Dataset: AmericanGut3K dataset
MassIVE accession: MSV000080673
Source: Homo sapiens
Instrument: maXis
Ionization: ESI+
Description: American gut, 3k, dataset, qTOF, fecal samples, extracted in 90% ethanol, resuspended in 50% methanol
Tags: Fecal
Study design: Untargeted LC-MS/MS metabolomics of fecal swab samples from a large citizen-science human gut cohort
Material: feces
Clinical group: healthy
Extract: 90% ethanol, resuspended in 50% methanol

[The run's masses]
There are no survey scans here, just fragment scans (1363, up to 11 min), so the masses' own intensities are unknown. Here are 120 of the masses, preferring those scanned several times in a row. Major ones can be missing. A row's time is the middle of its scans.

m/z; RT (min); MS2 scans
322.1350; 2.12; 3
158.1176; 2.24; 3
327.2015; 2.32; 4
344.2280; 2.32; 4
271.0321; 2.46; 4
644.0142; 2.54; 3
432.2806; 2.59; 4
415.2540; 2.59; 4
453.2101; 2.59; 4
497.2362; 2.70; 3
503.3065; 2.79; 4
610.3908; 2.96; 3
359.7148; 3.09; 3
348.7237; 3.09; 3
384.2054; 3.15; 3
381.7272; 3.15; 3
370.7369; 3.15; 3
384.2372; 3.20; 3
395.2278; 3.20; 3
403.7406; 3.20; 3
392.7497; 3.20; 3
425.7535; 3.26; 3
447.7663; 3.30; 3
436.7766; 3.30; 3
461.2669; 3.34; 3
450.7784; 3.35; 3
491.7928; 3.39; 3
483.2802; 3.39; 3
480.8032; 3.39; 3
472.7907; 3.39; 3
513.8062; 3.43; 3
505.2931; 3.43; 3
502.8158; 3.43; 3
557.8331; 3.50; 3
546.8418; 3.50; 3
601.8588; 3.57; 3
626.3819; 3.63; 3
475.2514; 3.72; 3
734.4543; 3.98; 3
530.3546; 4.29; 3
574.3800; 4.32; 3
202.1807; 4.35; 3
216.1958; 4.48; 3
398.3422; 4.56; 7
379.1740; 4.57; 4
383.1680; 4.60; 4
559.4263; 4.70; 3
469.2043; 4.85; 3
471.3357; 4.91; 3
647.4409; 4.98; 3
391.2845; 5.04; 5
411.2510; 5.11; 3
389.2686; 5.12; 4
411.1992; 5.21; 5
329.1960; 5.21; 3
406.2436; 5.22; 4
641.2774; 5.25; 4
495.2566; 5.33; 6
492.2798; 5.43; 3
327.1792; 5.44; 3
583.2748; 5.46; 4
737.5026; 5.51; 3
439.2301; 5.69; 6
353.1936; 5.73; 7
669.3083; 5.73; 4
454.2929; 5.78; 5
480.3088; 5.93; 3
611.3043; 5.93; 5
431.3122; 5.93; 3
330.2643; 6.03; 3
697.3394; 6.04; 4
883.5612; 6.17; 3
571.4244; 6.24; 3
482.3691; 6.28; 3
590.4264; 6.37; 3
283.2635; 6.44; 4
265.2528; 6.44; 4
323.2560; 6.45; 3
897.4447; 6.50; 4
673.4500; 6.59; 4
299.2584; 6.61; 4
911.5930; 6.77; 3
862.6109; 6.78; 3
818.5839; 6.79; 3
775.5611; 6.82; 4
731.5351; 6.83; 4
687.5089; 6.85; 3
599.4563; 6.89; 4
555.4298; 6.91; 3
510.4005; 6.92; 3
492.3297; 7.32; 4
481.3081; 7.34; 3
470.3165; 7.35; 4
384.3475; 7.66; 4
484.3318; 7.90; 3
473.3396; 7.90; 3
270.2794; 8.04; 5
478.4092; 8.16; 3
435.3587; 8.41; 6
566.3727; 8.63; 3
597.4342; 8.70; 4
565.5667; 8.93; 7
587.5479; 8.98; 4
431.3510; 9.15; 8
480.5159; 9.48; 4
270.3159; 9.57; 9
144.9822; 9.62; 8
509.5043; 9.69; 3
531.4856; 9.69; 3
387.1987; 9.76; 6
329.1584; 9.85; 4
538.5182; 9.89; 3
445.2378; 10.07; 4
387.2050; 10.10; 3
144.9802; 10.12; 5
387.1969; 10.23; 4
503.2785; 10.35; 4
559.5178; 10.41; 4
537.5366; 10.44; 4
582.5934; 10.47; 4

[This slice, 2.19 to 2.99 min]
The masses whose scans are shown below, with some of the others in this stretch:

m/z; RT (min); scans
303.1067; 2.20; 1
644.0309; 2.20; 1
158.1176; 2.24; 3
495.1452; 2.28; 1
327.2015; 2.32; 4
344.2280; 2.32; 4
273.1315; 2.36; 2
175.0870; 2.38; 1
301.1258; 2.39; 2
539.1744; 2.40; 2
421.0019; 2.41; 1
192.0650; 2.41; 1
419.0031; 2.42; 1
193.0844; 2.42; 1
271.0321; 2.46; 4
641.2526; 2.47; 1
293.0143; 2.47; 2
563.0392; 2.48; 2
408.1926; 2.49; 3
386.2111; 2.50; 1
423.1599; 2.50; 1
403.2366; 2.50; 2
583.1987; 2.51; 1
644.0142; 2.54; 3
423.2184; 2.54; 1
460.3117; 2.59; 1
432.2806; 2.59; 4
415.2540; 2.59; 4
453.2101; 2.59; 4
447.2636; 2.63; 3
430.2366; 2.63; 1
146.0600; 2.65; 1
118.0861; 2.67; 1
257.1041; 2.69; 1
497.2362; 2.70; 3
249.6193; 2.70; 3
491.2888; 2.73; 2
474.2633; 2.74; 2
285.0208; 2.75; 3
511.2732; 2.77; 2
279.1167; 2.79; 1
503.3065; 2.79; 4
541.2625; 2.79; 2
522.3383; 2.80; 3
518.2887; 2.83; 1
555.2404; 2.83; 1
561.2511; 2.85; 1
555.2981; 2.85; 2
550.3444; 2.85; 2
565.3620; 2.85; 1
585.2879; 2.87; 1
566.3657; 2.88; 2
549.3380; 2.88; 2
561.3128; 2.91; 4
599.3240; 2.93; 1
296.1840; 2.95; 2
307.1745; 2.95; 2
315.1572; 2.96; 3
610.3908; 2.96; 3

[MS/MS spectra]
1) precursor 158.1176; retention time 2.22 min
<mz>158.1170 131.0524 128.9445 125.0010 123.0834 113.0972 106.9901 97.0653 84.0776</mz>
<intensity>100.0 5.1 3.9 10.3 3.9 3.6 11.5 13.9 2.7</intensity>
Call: The ion is C8H16NO2+. This scan alone may not settle the call.

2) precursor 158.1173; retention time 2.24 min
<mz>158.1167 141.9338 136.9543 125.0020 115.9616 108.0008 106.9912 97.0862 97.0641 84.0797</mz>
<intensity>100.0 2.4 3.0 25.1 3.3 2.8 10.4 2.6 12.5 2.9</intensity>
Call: Tentative composition C8H16NO2+.

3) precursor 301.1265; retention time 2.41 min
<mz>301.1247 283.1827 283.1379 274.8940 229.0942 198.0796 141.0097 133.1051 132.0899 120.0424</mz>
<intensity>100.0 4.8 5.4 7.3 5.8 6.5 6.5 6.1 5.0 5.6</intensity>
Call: Tentative composition C12H22NaO7+. This ion alone may not settle the call.

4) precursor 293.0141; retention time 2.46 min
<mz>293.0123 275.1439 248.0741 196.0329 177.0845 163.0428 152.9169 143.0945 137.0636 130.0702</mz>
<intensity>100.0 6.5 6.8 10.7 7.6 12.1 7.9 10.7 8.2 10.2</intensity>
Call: The ion is C9H10N4NaO2S2+. This ion alone may not settle the call.

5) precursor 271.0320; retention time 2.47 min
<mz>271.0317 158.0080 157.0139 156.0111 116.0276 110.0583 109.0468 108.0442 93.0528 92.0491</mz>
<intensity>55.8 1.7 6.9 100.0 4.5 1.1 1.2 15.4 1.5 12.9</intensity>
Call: sulfamethizole, C9H10N4O2S2, [M+H]+, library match (level 2). SMILES Cc1nnc(NS(=O)(=O)c2ccc(N)cc2)s1.
Annotated peaks:
- 92.0491 C6H6N+
- 108.0442 C6H6NO+
- 116.0276 C3H6N3S+
- 156.0111 C6H6NO2S+
- 158.0080 C6H8NS2+
- 271.0317 precursor

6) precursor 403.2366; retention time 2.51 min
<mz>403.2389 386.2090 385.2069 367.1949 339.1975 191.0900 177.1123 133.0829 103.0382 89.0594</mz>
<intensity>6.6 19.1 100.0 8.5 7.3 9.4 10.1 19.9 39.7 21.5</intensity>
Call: Probably not a sample metabolite as such: magnesium adduct ion, MgC14H36N4O6Na+.

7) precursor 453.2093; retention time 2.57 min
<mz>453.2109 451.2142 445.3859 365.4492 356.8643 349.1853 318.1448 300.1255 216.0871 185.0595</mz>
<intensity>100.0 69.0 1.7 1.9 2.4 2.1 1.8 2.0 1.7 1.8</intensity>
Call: The ion is C18H38KO10+. This ion alone may not settle the call.

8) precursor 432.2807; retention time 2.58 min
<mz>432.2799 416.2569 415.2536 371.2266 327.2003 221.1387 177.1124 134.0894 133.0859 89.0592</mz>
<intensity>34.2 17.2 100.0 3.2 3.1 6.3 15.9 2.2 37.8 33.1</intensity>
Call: Likely Nonaethylene glycol, OCCOCCOCCOCCOCCOCCOCCOCCOCCO (C18H38O10, [M+NH4]+).
Annotated peaks:
- 89.0592 C4H9O2+
- 133.0859 C6H13O3+
- 177.1124 C8H17O4+
- 221.1387 C10H21O5+
- 415.2536 C18H39O10+
- 432.2799 precursor
Candidates for C18H38O10 [M+NH4]+, with the chance of each:
- 0.87 Nonaethylene glycol, OCCOCCOCCOCCOCCOCCOCCOCCOCCO
- 0.13 not listed

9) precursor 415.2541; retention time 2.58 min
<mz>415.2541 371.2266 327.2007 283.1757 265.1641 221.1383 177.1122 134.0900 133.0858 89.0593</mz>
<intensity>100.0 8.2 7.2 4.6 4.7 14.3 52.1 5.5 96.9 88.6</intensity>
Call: Elutes with scan 8, and together they fit one molecule, C18H38O10, as [M+NH4]+ there and [M+H]+ here. Level 2: Nonaethylene glycol | C18H38O10 | [M+H]+ | OCCOCCOCCOCCOCCOCCOCCOCCOCCO.
Annotated peaks:
- 89.0593 C4H9O2+
- 133.0858 C6H13O3+
- 177.1122 C8H17O4+
- 221.1383 C10H21O5+
- 265.1641 C12H25O6+
- 283.1757 C12H27O7+
- 327.2007 C14H31O8+
- 371.2266 C16H35O9+
- 415.2541 precursor

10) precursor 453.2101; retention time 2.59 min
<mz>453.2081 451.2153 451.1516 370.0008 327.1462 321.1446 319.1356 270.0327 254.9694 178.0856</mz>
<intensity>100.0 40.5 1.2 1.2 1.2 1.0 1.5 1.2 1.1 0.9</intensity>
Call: Comes out with scan 8, and the two masses fit one molecule, C18H38O10, as [M+NH4]+ there and [M+K]+ here. So this ion is probably C18H38KO10+.

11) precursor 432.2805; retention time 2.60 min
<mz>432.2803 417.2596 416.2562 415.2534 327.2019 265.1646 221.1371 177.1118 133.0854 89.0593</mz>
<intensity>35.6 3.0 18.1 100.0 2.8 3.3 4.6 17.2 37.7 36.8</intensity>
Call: Likely Nonaethylene glycol, OCCOCCOCCOCCOCCOCCOCCOCCOCCO (C18H38O10, [M+NH4]+).
Annotated peaks:
- 89.0593 C4H9O2+
- 133.0854 C6H13O3+
- 177.1118 C8H17O4+
- 221.1371 C10H21O5+
- 415.2534 C18H39O10+
- 432.2803 precursor
Candidates for C18H38O10 [M+NH4]+, with the chance of each:
- 0.87 Nonaethylene glycol, OCCOCCOCCOCCOCCOCCOCCOCCOCCO
- 0.13 not listed

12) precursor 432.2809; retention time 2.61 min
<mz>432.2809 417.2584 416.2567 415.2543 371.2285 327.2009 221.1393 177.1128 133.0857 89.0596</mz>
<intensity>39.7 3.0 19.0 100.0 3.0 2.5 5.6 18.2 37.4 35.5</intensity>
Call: Likely Nonaethylene glycol, OCCOCCOCCOCCOCCOCCOCCOCCOCCO (C18H38O10, [M+NH4]+).
Annotated peaks:
- 89.0596 C4H9O2+
- 133.0857 C6H13O3+
- 177.1128 C8H17O4+
- 221.1393 C10H21O5+
- 415.2543 C18H39O10+
- 432.2809 precursor
Candidates for C18H38O10 [M+NH4]+, with the chance of each:
- 0.87 Nonaethylene glycol, OCCOCCOCCOCCOCCOCCOCCOCCOCCO
- 0.13 not listed

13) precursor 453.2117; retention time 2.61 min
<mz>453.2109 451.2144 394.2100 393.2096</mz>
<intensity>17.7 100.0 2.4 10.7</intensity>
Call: Comes out with scan 8, and the two masses fit one molecule, C18H38O10, as [M+NH4]+ there and [M+K]+ here. That would make the ion C18H38KO10+.

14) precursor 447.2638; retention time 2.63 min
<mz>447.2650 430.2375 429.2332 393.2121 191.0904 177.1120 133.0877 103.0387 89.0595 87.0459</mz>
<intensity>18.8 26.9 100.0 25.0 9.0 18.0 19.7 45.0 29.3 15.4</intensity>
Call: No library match. No confident formula. By mass alone: 103.0387 C4H7O3+, 89.0595 C4H9O2+.

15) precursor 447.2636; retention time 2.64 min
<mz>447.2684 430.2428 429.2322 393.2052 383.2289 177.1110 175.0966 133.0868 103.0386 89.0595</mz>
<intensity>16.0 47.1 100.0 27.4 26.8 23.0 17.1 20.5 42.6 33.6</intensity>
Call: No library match. No confident formula. By mass alone: 103.0386 C4H7O3+, 89.0595 C4H9O2+.

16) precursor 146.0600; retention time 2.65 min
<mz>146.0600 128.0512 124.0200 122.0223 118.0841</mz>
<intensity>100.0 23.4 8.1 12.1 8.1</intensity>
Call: Tentative composition C9H8NO+.

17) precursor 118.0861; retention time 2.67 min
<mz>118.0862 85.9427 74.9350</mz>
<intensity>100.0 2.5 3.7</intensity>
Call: Tentative composition C5H12NO2+. This scan alone may not settle the call.

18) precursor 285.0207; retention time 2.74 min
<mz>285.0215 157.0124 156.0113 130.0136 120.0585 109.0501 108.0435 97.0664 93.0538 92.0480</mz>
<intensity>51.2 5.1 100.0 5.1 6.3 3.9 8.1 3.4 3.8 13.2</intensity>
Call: Likely Sulfachloropyridazine, Nc1ccc(S(=O)(=O)Nc2ccc(Cl)nn2)cc1 or a close isomer (C10H9ClN4O2S, [M+H]+). This scan alone may not settle the call.
Annotated peaks:
- 108.0435 C6H6NO+
- 156.0113 C6H6NO2S+
- 285.0215 precursor

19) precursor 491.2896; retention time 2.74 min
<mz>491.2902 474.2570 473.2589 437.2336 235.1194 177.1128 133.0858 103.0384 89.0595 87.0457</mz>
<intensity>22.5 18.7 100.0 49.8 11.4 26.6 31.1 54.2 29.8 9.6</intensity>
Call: Tentative composition C28H44O5P+. The call may need more than this one scan.

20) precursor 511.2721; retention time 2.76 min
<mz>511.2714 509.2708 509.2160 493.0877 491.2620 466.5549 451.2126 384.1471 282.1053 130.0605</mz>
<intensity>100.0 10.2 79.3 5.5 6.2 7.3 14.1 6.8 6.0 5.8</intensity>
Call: The ion is C21H44NaO12+. This ion alone may not settle the call.

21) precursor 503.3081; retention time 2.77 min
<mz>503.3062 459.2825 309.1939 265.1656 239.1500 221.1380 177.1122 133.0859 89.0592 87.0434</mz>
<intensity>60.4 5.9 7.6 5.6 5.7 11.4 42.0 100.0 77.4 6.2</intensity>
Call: C22H46O12, seen as [M+H]+. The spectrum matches undecaethylene glycol, OCCOCCOCCOCCOCCOCCOCCOCCOCCOCCOCCO (MSI level 2).
Annotated peaks:
- 87.0434 C4H7O2+
- 89.0592 C4H9O2+
- 133.0859 C6H13O3+
- 177.1122 C8H17O4+
- 221.1380 C10H21O5+
- 239.1500 C10H23O6+
- 265.1656 C12H25O6+
- 503.3062 precursor

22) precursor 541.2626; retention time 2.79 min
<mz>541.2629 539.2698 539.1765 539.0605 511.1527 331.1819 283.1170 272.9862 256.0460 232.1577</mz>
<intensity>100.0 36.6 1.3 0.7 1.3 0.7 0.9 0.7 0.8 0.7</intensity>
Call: Appears at about the same time as scan 21, and the two masses fit one molecule, C22H46O12, as [M+H]+ there and [M+K]+ here. The ion is then C22H46KO12+.

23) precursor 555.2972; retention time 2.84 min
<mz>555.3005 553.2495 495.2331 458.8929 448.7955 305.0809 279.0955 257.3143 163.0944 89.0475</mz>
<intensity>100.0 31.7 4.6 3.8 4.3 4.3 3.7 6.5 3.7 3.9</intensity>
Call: Tentative composition C23H48NaO13+. This ion alone may not settle the call.

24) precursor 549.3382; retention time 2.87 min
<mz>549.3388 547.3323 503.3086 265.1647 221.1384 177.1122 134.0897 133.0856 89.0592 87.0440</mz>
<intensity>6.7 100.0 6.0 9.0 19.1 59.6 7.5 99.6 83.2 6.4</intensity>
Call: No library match. No confident formula. By mass alone: 89.0592 C4H9O2+, 87.0440 C4H7O2+.

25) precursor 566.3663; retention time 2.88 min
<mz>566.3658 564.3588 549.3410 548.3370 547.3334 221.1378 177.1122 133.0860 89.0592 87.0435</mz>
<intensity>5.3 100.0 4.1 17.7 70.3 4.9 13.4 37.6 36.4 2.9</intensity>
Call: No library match. No confident formula. By mass alone: 133.0860 C6H13O3+, 89.0592 C4H9O2+.

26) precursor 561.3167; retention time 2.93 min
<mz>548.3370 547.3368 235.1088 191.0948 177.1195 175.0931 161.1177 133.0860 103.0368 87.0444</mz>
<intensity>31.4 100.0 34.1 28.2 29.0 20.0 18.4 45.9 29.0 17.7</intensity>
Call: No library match. No confident formula. By mass alone: 161.1177 C8H17O3+, 133.0860 C6H13O3+, 87.0444 C4H7O2+.

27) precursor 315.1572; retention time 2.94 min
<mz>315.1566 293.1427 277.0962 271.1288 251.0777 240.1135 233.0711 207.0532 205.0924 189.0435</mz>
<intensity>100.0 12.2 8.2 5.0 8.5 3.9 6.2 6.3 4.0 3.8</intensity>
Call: Tentative composition C19H23O4+. This scan alone may not settle the call.

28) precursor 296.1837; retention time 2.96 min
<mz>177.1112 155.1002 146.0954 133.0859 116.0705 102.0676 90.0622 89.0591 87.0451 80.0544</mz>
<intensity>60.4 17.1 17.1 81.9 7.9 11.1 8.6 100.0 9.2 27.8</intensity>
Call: Tentative composition C16H26NO4+. This scan alone may not settle the call.
Annotated peaks:
- 116.0705 C5H10NO2+
- 146.0954 C10H12N+

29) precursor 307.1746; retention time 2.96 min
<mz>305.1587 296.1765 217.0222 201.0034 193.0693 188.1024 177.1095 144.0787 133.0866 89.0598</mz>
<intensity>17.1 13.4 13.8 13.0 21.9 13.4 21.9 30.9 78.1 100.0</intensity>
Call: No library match. Formula candidates: C14H27O7+ 0.29. By mass alone: 133.0866 C6H13O3+, 89.0598 C4H9O2+.

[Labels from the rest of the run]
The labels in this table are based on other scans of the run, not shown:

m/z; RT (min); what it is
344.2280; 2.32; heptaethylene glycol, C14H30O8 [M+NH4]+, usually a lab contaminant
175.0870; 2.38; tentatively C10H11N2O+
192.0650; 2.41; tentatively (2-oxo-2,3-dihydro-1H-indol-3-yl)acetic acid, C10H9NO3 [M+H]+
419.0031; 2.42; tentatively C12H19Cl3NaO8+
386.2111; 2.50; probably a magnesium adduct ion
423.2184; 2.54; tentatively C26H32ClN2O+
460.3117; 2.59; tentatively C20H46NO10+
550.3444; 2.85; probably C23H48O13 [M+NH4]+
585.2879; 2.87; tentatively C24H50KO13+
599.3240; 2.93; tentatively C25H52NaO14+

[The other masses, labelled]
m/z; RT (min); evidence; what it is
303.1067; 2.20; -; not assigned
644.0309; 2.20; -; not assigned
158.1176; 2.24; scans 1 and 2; probably C8H16NO2+
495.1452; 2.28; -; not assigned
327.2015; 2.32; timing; probably [M+H]+ of the molecule that gives 344.2280 (heptaethylene glycol), usually a lab contaminant
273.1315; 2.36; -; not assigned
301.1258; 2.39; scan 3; tentatively C12H22NaO7+
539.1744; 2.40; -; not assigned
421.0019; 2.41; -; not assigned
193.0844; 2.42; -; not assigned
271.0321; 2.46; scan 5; putatively sulfamethizole, C9H10N4O2S2 [M+H]+, often an added standard
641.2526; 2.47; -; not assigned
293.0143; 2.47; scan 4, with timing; probably [M+Na]+ of the molecule that gives 271.0321 (putatively sulfamethizole), often an added standard
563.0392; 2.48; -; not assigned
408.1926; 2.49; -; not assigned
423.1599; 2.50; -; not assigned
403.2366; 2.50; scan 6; probably a magnesium adduct ion
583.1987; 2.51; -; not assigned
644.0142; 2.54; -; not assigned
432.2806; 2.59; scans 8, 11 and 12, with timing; probably [M+NH4]+ of the molecule that gives 415.2540 (putatively Nonaethylene glycol), usually a lab contaminant
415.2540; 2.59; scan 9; putatively Nonaethylene glycol, C18H38O10 [M+H]+, usually a lab contaminant
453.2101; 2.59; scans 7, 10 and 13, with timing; probably [M+K]+ of the molecule that gives 415.2540 (putatively Nonaethylene glycol), usually a lab contaminant
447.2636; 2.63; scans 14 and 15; not assigned
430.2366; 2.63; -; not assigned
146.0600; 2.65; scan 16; tentatively C9H8NO+
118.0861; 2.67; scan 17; tentatively C5H12NO2+
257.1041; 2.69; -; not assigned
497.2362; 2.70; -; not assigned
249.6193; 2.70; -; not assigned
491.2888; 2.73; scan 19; tentatively C28H44O5P+
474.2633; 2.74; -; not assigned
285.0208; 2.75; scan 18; likely Sulfachloropyridazine or an isomer, C10H9ClN4O2S [M+H]+, often an added standard
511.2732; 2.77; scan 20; probably C21H44NaO12+
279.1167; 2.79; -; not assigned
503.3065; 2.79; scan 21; putatively undecaethylene glycol, C22H46O12 [M+H]+, usually a lab contaminant
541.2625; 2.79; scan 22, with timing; probably [M+K]+ of the molecule that gives 503.3065 (putatively undecaethylene glycol), usually a lab contaminant
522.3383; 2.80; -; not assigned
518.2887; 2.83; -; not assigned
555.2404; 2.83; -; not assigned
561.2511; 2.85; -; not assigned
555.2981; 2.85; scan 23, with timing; probably [M+Na]+ of the molecule that gives 550.3444 (C23H48O13)
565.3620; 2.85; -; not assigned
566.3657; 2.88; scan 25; not assigned
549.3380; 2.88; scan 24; not assigned
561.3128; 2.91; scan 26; not assigned
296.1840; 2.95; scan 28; tentatively C16H26NO4+
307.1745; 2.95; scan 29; not assigned
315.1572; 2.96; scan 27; tentatively C19H23O4+
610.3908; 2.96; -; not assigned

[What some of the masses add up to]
- At 2.32 min, 2 masses probably come from one molecule, heptaethylene glycol (C14H30O8), usually a lab contaminant: 344.2280 [M+NH4]+ and 327.2015 [M+H]+.
- At 2.46 min, 2 masses probably come from one molecule, putatively sulfamethizole (C9H10N4O2S2), often an added standard: 271.0321 [M+H]+ and 293.0143 [M+Na]+.
- At 2.59 min, 3 masses probably come from one molecule, putatively Nonaethylene glycol (C18H38O10), usually a lab contaminant: 415.2540 [M+H]+, 432.2806 [M+NH4]+ and 453.2101 [M+K]+.
- At 2.79 min, 2 masses probably come from one molecule, putatively undecaethylene glycol (C22H46O12), usually a lab contaminant: 503.3065 [M+H]+ and 541.2625 [M+K]+.
- At 2.85 min, 2 masses probably come from one molecule, C23H48O13: 550.3444 [M+NH4]+ and 555.2981 [M+Na]+.